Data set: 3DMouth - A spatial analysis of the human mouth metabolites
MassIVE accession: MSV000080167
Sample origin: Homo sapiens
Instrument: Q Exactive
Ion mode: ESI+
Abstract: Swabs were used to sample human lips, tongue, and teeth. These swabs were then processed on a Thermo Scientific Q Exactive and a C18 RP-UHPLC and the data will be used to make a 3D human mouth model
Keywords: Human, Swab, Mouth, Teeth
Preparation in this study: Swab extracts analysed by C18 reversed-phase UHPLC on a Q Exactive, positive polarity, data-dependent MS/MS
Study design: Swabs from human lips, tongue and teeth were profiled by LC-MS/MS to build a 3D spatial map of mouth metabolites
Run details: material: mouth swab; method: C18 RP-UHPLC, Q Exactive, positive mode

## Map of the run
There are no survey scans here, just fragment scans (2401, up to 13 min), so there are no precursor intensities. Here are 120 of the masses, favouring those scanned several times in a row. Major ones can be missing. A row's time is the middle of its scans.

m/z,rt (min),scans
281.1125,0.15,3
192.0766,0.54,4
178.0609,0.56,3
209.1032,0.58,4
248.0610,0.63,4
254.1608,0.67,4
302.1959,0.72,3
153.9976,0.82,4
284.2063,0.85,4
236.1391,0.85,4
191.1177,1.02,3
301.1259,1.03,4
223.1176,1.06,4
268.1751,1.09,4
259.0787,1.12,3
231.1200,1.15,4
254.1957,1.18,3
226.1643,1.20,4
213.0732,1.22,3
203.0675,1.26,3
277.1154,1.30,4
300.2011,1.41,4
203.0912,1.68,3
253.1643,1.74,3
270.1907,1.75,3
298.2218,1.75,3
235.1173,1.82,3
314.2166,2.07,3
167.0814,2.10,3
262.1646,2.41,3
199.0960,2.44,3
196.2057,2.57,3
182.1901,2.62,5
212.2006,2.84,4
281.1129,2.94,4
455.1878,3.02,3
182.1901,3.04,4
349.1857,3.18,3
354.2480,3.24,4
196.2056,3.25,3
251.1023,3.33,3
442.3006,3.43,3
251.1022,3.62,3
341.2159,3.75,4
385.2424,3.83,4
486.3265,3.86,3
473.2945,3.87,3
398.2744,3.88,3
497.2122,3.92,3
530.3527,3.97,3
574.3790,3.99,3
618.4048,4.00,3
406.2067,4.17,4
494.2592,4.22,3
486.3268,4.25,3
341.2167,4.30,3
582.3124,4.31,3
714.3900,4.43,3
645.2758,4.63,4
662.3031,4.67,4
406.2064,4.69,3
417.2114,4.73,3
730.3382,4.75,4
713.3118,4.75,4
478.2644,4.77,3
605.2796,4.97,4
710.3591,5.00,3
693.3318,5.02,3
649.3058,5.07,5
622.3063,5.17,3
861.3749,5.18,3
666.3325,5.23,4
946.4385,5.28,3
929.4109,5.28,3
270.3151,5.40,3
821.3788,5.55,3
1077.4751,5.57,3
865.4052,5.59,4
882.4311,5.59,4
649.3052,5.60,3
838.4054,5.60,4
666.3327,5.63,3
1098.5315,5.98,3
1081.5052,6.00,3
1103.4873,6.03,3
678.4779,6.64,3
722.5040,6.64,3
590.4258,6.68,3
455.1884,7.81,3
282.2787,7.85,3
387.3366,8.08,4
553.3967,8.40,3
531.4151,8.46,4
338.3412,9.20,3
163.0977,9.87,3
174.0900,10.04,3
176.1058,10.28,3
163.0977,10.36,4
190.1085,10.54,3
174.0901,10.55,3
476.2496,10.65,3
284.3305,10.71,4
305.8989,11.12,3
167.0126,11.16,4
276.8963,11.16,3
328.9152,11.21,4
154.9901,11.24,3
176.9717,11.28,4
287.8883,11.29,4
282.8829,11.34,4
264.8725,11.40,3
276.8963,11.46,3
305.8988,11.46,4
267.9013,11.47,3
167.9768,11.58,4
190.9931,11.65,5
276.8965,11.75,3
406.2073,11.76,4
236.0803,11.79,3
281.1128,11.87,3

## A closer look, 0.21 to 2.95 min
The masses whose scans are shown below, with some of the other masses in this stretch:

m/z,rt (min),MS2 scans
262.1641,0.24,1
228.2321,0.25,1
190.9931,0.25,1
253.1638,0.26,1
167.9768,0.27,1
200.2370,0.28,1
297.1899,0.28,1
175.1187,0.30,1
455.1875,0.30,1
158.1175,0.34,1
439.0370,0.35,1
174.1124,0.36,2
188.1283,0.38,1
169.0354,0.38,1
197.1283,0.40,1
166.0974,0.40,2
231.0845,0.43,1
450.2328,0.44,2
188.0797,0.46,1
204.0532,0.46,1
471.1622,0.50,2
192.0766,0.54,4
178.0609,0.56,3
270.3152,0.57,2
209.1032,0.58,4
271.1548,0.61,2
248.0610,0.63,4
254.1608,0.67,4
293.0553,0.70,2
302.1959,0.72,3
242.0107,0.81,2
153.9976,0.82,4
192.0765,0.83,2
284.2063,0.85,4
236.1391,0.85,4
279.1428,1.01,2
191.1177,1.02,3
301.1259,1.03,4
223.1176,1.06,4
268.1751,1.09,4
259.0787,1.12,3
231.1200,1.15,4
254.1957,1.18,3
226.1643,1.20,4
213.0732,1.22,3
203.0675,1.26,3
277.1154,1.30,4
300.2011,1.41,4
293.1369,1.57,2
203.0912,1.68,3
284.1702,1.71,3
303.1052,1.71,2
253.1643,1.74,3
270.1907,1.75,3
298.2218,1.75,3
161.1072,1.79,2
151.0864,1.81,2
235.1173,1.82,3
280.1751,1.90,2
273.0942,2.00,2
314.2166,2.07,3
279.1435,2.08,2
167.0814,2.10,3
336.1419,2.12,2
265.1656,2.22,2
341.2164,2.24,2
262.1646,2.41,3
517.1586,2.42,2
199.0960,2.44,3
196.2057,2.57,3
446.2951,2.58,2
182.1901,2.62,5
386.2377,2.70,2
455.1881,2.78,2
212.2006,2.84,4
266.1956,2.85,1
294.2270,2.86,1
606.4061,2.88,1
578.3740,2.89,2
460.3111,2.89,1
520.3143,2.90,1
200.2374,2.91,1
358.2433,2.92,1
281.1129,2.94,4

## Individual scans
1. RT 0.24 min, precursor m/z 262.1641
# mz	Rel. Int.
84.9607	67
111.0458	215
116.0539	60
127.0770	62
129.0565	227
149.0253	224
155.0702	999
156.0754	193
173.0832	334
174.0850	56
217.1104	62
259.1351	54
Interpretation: Best ion formula, uncertain: C12H24NO5+. A better scan would help confirm this.

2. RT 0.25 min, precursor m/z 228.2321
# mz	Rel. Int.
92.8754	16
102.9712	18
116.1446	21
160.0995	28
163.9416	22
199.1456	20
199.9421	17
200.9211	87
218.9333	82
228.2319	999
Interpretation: Best ion formula, uncertain: C14H30NO+. A better scan would help confirm this.

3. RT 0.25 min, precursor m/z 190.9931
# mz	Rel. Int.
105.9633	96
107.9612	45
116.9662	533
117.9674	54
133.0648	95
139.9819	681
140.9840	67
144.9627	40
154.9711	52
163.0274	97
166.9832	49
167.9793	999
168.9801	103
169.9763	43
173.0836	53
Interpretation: Reads as inorganic or metal-containing ion. (p = 0.80)

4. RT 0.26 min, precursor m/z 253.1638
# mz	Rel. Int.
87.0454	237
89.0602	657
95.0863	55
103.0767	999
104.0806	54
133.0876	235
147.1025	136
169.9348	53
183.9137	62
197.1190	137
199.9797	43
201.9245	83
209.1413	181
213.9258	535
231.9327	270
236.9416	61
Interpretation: [M+H]+ of C11H24O6; a weak lead is 2,5,8,11,14-Pentaoxahexadecan-16-ol, COCCOCCOCCOCCOCCO or something close to it. (p = 0.64).
Peaks:
- 87.0454 = C4H7O2+
- 89.0602 = C4H9O2+
- 95.0863 = C7H11+
- 103.0767 = C5H11O2+
- 147.1025 = C7H15O3+
Structure candidates for C11H24O6 [M+H]+, most likely first:
- 2,5,8,11,14-Pentaoxahexadecan-16-ol, COCCOCCOCCOCCOCCO: 38%
- none of these: 62%

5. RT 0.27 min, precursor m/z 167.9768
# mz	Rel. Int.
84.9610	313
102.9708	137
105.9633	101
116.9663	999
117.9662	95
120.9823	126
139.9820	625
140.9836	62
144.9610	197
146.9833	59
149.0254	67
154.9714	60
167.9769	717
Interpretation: Reads as inorganic or metal-containing ion. (p = 0.80)

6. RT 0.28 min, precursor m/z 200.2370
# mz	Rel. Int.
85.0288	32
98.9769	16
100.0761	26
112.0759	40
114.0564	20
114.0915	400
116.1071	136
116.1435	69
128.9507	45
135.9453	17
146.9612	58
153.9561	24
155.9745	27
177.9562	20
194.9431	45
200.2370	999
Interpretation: Best ion formula, uncertain: C13H30N+.

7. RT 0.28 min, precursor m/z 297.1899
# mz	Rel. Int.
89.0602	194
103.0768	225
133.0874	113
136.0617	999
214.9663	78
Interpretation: Best ion formula, uncertain: C13H29O7+. Some main peaks are unassigned, so the spectrum may be mixed.

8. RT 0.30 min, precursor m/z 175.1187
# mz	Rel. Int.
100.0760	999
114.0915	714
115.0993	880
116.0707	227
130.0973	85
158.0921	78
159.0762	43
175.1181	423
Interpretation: Tentatively Arginine, NC(N)=NCCCC(N)C(=O)O (C6H14N4O2, [M+H]+).

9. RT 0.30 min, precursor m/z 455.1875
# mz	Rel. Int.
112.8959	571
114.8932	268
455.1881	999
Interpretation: Ion formula C20H32NaO10+; adduct and structure open. This ion alone may not settle the call.

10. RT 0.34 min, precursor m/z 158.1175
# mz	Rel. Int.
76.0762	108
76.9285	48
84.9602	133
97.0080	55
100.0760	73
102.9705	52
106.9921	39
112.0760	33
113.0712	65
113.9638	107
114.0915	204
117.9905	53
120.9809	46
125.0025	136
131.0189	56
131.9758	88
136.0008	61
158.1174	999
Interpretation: Likely formula C8H15NO2 ([M+H]+, ion C8H16NO2+).

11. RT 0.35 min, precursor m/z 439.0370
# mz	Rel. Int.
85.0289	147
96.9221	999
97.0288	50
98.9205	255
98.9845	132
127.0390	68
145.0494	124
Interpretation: Reads as inorganic or metal-containing ion. A better scan would help confirm this. (p = 0.64)

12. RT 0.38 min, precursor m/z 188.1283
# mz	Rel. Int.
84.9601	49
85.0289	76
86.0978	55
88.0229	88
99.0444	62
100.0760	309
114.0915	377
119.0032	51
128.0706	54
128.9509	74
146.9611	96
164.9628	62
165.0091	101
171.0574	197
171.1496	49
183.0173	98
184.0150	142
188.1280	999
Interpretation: Best ion formula, uncertain: C9H18NO3+.

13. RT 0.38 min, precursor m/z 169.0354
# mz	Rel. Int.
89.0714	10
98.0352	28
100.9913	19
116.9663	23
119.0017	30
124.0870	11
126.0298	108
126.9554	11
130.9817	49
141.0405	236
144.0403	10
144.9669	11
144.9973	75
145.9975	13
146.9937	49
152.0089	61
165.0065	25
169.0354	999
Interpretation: [M+H]+ of C5H4N4O3; a weak lead is Uric acid, O=c1[nH]c(=O)c2[nH]c(O)nc2[nH]1 or something close to it. A better scan would help confirm this. (p = 0.57).
Peaks:
- 98.0352 = C3H4N3O+ (loss of C2HNO2)
- 126.0298 = C4H4N3O2+ (loss of HNCO)
- 141.0405 = C4H5N4O2+ (loss of CO)
- 169.0354 = precursor
Structure candidates for C5H4N4O3 [M+H]+, most likely first:
- Uric acid, O=c1[nH]c(=O)c2[nH]c(O)nc2[nH]1: 43%
- 2,4-dihydro-1H-pyrazolo[4,3-d]pyrimidine-3,5,7-trione, O=c1[nH]c(=O)c2[nH][nH]c(=O)c2[nH]1: 3%
- none of these: 54%

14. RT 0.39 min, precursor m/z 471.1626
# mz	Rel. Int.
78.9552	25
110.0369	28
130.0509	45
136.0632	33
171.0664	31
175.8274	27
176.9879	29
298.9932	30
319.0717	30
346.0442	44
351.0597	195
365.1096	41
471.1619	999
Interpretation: Ion formula C20H32KO10+; adduct and structure open. This ion alone may not settle the call.

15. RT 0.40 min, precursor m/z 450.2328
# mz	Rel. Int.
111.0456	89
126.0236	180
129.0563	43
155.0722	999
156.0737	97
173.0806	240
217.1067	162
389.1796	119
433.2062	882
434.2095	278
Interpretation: [M+NH4]+ of C20H32O10, probably 1,4,7,14,17,20-hexaoxacyclohexacosane-8,13,21,26-tetrone, O=C1CCCCC(=O)OCCOCCOC(=O)CCCCC(=O)OCCOCCO1. (p = 0.73). Class: Carboxylic acids and derivatives.
Peaks:
- 111.0456 = C6H7O2+
- 129.0563 = C6H9O3+
- 173.0806 = C8H13O4+
- 217.1067 = C10H17O5+
- 389.1796 = C18H29O9+ (loss of C2H7NO)
- 433.2062 = C20H33O10+ (loss of NH3)
Structure candidates for C20H32O10 [M+NH4]+, most likely first:
- 1,4,7,14,17,20-hexaoxacyclohexacosane-8,13,21,26-tetrone, O=C1CCCCC(=O)OCCOCCOC(=O)CCCCC(=O)OCCOCCO1: 73%
- none of these: 27%

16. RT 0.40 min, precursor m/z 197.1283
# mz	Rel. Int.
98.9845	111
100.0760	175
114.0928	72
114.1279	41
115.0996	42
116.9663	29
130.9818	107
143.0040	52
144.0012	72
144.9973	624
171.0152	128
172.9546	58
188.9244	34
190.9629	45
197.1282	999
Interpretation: Best ion formula, uncertain: C10H17N2O2+. A better scan would help confirm this.

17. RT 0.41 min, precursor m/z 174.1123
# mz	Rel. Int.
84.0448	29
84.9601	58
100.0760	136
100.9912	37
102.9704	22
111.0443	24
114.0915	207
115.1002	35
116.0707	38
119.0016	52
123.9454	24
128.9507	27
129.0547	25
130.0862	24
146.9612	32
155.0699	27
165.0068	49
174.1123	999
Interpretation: Likely formula C8H15NO3 ([M+H]+, ion C8H16NO3+). (p = 0.87).
Peaks:
- 84.0448 = C4H6NO+ (loss of C4H10O2)
- 100.0760 = C5H10NO+ (loss of C3H6O2)
- 111.0443 = C6H7O2+
- 114.0915 = C6H12NO+ (loss of C2H4O2)
- 116.0707 = C5H10NO2+ (loss of C3H6O)
- 129.0547 = C6H9O3+ (loss of C2H7N)
- 130.0862 = C6H12NO2+ (loss of C2H4O)
- 174.1123 = precursor

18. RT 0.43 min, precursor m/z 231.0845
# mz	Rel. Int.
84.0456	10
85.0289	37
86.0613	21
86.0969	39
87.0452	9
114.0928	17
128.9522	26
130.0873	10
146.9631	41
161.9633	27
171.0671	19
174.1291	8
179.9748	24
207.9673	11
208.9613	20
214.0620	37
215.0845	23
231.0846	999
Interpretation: Best ion formula, uncertain: C9H12N4NaO2+. This ion alone may not settle the call.

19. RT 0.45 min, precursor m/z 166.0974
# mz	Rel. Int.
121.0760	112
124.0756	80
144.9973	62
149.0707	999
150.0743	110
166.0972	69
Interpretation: Likely formula C8H11N3O ([M+H]+, ion C8H12N3O+). (p = 0.82).
Peaks:
- 121.0760 = C7H9N2+ (loss of CH3NO)
- 124.0756 = C7H10NO+ (loss of CH2N2)
- 149.0707 = C8H9N2O+ (loss of NH3)
- 166.0972 = precursor
Structure candidates for C8H11N3O [M+H]+, most likely first:
- (3-amino-4-methylphenyl)urea, Cc1ccc(NC(N)=O)cc1N: 25%
- (5-amino-2-methylphenyl)urea, Cc1ccc(N)cc1NC(N)=O: 11%
- (3-amino-2-methylphenyl)urea, Cc1c(N)cccc1NC(N)=O: 3%
- none of these: 61%

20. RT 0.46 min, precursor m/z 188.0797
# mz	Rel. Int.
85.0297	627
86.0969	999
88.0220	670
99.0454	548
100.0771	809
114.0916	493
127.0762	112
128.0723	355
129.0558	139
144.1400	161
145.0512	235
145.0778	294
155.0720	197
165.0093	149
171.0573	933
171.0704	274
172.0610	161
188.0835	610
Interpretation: Appears at about the same time as scan 19, and together they fit one molecule, C8H11N3O, as [M+H]+ there and [M+Na]+ here. Going by this scan only: Best ion formula, uncertain: C10H10N3O+. A better scan would help confirm this.

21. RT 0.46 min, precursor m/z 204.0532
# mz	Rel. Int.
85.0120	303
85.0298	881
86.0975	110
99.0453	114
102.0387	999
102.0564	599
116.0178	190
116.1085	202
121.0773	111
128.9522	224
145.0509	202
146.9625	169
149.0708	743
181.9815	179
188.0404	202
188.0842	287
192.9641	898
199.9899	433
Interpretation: Comes out with scan 19, and the two masses fit one molecule, C8H11N3O, as [M+H]+ there and [M+K]+ here. The ion is then C8H11KN3O+.

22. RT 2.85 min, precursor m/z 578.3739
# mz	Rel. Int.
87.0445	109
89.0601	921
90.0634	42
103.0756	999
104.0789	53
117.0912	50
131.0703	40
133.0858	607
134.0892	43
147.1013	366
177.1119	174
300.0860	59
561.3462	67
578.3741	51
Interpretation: [M+NH4]+ of C25H52O13, probably COCCOCCOCCOCCOCCOCCOCCOCCOCCOCCOCCOCCO. (p = 0.70). Class: Organooxygen compounds.
Peaks:
- 87.0445 = C4H7O2+
- 89.0601 = C4H9O2+
- 103.0756 = C5H11O2+ from *CCOCCOC
- 117.0912 = C6H13O2+
- 131.0703 = C6H11O3+
- 147.1013 = C7H15O3+ from *CCOCCOCCOC
- 177.1119 = C8H17O4+
- 561.3462 = C25H53O13+ (loss of NH3)
- 578.3741 = precursor
Structure candidates for C25H52O13 [M+NH4]+, most likely first:
- COCCOCCOCCOCCOCCOCCOCCOCCOCCOCCOCCOCCO: 70%
- none of these: 30%

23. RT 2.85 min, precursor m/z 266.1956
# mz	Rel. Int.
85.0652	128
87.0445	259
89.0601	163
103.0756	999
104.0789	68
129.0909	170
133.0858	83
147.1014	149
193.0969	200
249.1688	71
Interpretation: Best ion formula, uncertain: C12H28NO5+. (p = 0.55).
Peaks:
- 85.0652 = C5H9O+
- 87.0445 = C4H7O2+
- 89.0601 = C4H9O2+
- 103.0756 = C5H11O2+
- 129.0909 = C7H13O2+
- 147.1014 = C7H15O3+
- 249.1688 = C12H25O5+ (loss of NH3)
Structure candidates for C12H24O5 [M+NH4]+, most likely first:
- 3-[2-[2-[2-(2-methoxyethoxy)ethoxy]ethoxy]ethoxy]prop-1-ene, C=CCOCCOCCOCCOCCOC: 28%
- none of these: 72%

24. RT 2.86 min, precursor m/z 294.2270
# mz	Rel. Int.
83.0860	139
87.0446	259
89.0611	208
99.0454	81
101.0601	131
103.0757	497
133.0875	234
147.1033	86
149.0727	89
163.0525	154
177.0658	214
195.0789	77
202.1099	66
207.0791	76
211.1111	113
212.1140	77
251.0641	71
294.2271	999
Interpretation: Likely formula C14H28O5 ([M+NH4]+, ion C14H32NO5+). A better scan would help confirm this. (p = 0.77).
Peaks:
- 83.0860 = C6H11+
- 87.0446 = C4H7O2+
- 89.0611 = C4H9O2+
- 99.0454 = C5H7O2+
- 101.0601 = C5H9O2+
- 103.0757 = C5H11O2+
- 147.1033 = C7H15O3+
- 294.2271 = precursor

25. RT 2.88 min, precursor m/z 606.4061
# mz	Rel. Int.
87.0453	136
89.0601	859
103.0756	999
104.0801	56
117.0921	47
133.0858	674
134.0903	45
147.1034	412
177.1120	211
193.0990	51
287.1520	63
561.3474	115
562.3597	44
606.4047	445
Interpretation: Likely formula C27H56O13 ([M+NH4]+, ion C27H60NO13+). (p = 0.73). Class: Organooxygen compounds.
Peaks:
- 87.0453 = C4H7O2+
- 89.0601 = C4H9O2+
- 103.0756 = C5H11O2+
- 117.0921 = C6H13O2+
- 147.1034 = C7H15O3+
- 177.1120 = C8H17O4+
- 561.3474 = C25H53O13+ (loss of C2H7N)
- 606.4047 = precursor
Structure candidates for C27H56O13 [M+NH4]+, most likely first:
- CCOCCOCCOCCOCCOCCOCCOCCOCCOCCOCCOCCOCCOC: 40%
- CCCOCCOCCOCCOCCOCCOCCOCCOCCOCCOCCOCCOCCO: 6%
- none of these: 54%

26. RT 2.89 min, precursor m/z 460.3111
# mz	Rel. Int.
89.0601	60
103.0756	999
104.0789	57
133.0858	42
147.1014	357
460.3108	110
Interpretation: [M+NH4]+ of C20H42O10, probably COCCOCCOCCOCCOCCOCCOCCOCCOCCOC. (p = 0.74). Class: Organooxygen compounds.
Peaks:
- 89.0601 = C4H9O2+ from *COCCOC
- 103.0756 = C5H11O2+ from *CCOCCOC
- 147.1014 = C7H15O3+ from *CCOCCOCCOC
- 460.3108 = precursor
Structure candidates for C20H42O10 [M+NH4]+, most likely first:
- COCCOCCOCCOCCOCCOCCOCCOCCOCCOC: 74%
- none of these: 26%

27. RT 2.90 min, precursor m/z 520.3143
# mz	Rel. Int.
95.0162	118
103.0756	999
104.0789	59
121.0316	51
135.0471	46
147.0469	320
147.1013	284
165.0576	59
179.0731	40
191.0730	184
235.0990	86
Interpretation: Best ion formula, uncertain: C22H50NO10S+. (p = 0.85).
Peaks:
- 95.0162 = C2H7O2S+
- 103.0756 = C5H11O2+
- 121.0316 = C4H9O2S+
- 135.0471 = C5H11O2S+
- 147.0469 = C6H11O2S+
- 147.1013 = C7H15O3+
- 165.0576 = C6H13O3S+
- 179.0731 = C7H15O3S+
- 191.0730 = C8H15O3S+

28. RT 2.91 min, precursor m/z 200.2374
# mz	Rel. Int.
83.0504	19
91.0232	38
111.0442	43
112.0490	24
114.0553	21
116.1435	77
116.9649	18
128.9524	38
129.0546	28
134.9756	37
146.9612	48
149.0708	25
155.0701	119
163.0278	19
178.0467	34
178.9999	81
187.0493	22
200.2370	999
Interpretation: Best ion formula, uncertain: C13H30N+. A better scan would help confirm this.

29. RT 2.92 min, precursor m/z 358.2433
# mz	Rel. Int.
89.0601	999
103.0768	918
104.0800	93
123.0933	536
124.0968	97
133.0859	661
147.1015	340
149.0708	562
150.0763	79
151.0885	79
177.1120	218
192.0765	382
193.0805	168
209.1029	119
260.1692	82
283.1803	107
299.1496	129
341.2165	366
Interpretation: Likely formula C15H32O8 ([M+NH4]+, ion C15H36NO8+). (p = 0.89).
Peaks:
- 89.0601 = C4H9O2+
- 103.0768 = C5H11O2+
- 147.1015 = C7H15O3+
- 177.1120 = C8H17O4+
- 341.2165 = C15H33O8+ (loss of NH3)
Structure candidates for C15H32O8 [M+NH4]+, most likely first:
- COCCOCCOCCOCCOCCOCCOCCO: 44%
- none of these: 56%

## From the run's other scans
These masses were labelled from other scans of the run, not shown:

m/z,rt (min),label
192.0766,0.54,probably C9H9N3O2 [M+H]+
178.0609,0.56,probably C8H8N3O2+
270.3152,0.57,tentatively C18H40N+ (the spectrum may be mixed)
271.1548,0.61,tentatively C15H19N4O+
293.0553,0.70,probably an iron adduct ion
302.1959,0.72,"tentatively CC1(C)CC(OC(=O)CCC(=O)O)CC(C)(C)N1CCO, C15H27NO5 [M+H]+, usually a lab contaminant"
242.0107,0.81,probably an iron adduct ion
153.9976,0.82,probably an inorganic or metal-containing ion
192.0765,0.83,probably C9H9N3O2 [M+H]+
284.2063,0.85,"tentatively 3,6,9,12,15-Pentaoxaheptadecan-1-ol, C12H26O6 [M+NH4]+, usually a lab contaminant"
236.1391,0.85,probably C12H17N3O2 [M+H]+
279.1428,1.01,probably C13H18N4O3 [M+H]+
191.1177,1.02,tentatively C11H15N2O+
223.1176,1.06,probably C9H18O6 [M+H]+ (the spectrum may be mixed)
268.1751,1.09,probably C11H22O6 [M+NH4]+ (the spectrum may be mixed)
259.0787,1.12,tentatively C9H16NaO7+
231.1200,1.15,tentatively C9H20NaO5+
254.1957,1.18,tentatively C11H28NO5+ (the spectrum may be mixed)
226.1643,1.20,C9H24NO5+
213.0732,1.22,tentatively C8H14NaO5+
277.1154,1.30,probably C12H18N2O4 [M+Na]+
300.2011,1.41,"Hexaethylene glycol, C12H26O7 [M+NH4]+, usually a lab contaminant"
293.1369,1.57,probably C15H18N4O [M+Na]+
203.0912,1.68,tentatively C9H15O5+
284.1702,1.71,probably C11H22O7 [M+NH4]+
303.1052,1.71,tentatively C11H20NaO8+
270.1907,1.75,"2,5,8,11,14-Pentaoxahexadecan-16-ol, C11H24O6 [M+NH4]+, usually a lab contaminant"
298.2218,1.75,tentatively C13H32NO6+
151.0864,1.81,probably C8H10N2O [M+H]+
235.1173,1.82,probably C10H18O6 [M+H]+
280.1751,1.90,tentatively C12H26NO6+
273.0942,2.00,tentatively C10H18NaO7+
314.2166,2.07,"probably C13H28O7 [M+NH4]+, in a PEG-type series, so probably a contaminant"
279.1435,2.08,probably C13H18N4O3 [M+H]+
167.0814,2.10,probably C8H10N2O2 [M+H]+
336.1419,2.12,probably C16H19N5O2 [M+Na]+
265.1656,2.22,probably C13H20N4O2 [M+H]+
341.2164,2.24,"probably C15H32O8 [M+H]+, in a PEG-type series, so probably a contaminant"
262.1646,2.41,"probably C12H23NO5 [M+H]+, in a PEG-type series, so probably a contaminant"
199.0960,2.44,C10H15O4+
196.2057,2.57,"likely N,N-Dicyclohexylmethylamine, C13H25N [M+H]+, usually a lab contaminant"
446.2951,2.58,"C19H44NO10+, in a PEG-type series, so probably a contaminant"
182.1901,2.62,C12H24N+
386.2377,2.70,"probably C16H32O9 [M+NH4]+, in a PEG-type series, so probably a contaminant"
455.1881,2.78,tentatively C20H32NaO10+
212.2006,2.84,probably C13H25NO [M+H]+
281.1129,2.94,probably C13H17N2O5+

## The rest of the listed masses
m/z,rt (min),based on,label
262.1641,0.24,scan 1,tentatively C12H24NO5+
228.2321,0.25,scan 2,tentatively C14H30NO+
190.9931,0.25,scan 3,probably an inorganic or metal-containing ion
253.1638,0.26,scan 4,"tentatively 2,5,8,11,14-Pentaoxahexadecan-16-ol or an isomer, C11H24O6 [M+H]+, usually a lab contaminant"
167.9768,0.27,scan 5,probably an inorganic or metal-containing ion
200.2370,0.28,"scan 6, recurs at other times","tentatively C13H30N+ (perhaps background, or a peak's tail)"
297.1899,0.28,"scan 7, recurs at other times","tentatively C13H29O7+ (the spectrum may be mixed) (perhaps background, or a peak's tail)"
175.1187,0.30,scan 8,"tentatively Arginine, C6H14N4O2 [M+H]+"
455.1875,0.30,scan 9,probably C20H32NaO10+
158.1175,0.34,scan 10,probably C8H15NO2 [M+H]+
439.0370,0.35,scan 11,probably an inorganic or metal-containing ion
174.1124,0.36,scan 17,probably C8H15NO3 [M+H]+
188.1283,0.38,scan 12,tentatively C9H18NO3+
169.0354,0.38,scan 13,"tentatively Uric acid or an isomer, C5H4N4O3 [M+H]+"
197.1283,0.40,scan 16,tentatively C10H17N2O2+
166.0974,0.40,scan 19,probably C8H11N3O [M+H]+
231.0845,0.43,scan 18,tentatively C9H12N4NaO2+
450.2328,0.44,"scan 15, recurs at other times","likely 1,4,7,14,17,20-hexaoxacyclohexacosane-8,13,21,26-tetrone, C20H32O10 [M+NH4]+, usually a lab contaminant (perhaps background, or a peak's tail)"
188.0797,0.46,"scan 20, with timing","tentatively C10H10N3O+, though it may just be [M+Na]+ of the molecule that gives 166.0974 (C8H11N3O)"
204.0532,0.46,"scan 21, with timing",probably [M+K]+ of the molecule that gives 166.0974 (C8H11N3O)
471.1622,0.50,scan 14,probably C20H32KO10+
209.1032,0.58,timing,probably [M+NH4]+ of the molecule that gives 192.0766 (C9H9N3O2)
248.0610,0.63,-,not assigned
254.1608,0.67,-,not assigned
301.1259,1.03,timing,probably [M+Na]+ of the molecule that gives 279.1428 (C13H18N4O3)
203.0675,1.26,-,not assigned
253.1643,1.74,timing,"probably [M+H]+ of the molecule that gives 270.1907 (2,5,8,11,14-Pentaoxahexadecan-16-ol), usually a lab contaminant"
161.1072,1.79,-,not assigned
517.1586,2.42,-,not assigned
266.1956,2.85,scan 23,"tentatively C12H28NO5+, in a PEG-type series, so probably a contaminant"
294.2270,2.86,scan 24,"probably C14H28O5 [M+NH4]+, in a PEG-type series, so probably a contaminant"
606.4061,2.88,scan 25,probably C27H56O13 [M+NH4]+
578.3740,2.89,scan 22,"likely COCCOCCOCCOCCOCCOCCOCCOCCOCCOCCOCCOCCO, C25H52O13 [M+NH4]+, usually a lab contaminant"
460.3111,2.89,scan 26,"likely COCCOCCOCCOCCOCCOCCOCCOCCOCCOC, C20H42O10 [M+NH4]+, usually a lab contaminant"
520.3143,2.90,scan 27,"tentatively C22H50NO10S+, in a PEG-type series, so probably a contaminant"
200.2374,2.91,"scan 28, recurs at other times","tentatively C13H30N+ (perhaps background, or a peak's tail)"
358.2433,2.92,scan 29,probably C15H32O8 [M+NH4]+

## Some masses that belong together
- At 0.40 min, 2 masses probably come from one molecule, C8H11N3O: 166.0974 [M+H]+ and 204.0532 [M+K]+.
- At 0.54 min, 2 masses probably come from one molecule, C9H9N3O2: 192.0766 [M+H]+ and 209.1032 [M+NH4]+.
- At 1.01 min, 2 masses probably come from one molecule, C13H18N4O3: 279.1428 [M+H]+ and 301.1259 [M+Na]+.
- At 1.75 min, 2 masses probably come from one molecule, 2,5,8,11,14-Pentaoxahexadecan-16-ol (C11H24O6), usually a lab contaminant: 270.1907 [M+NH4]+ and 253.1643 [M+H]+.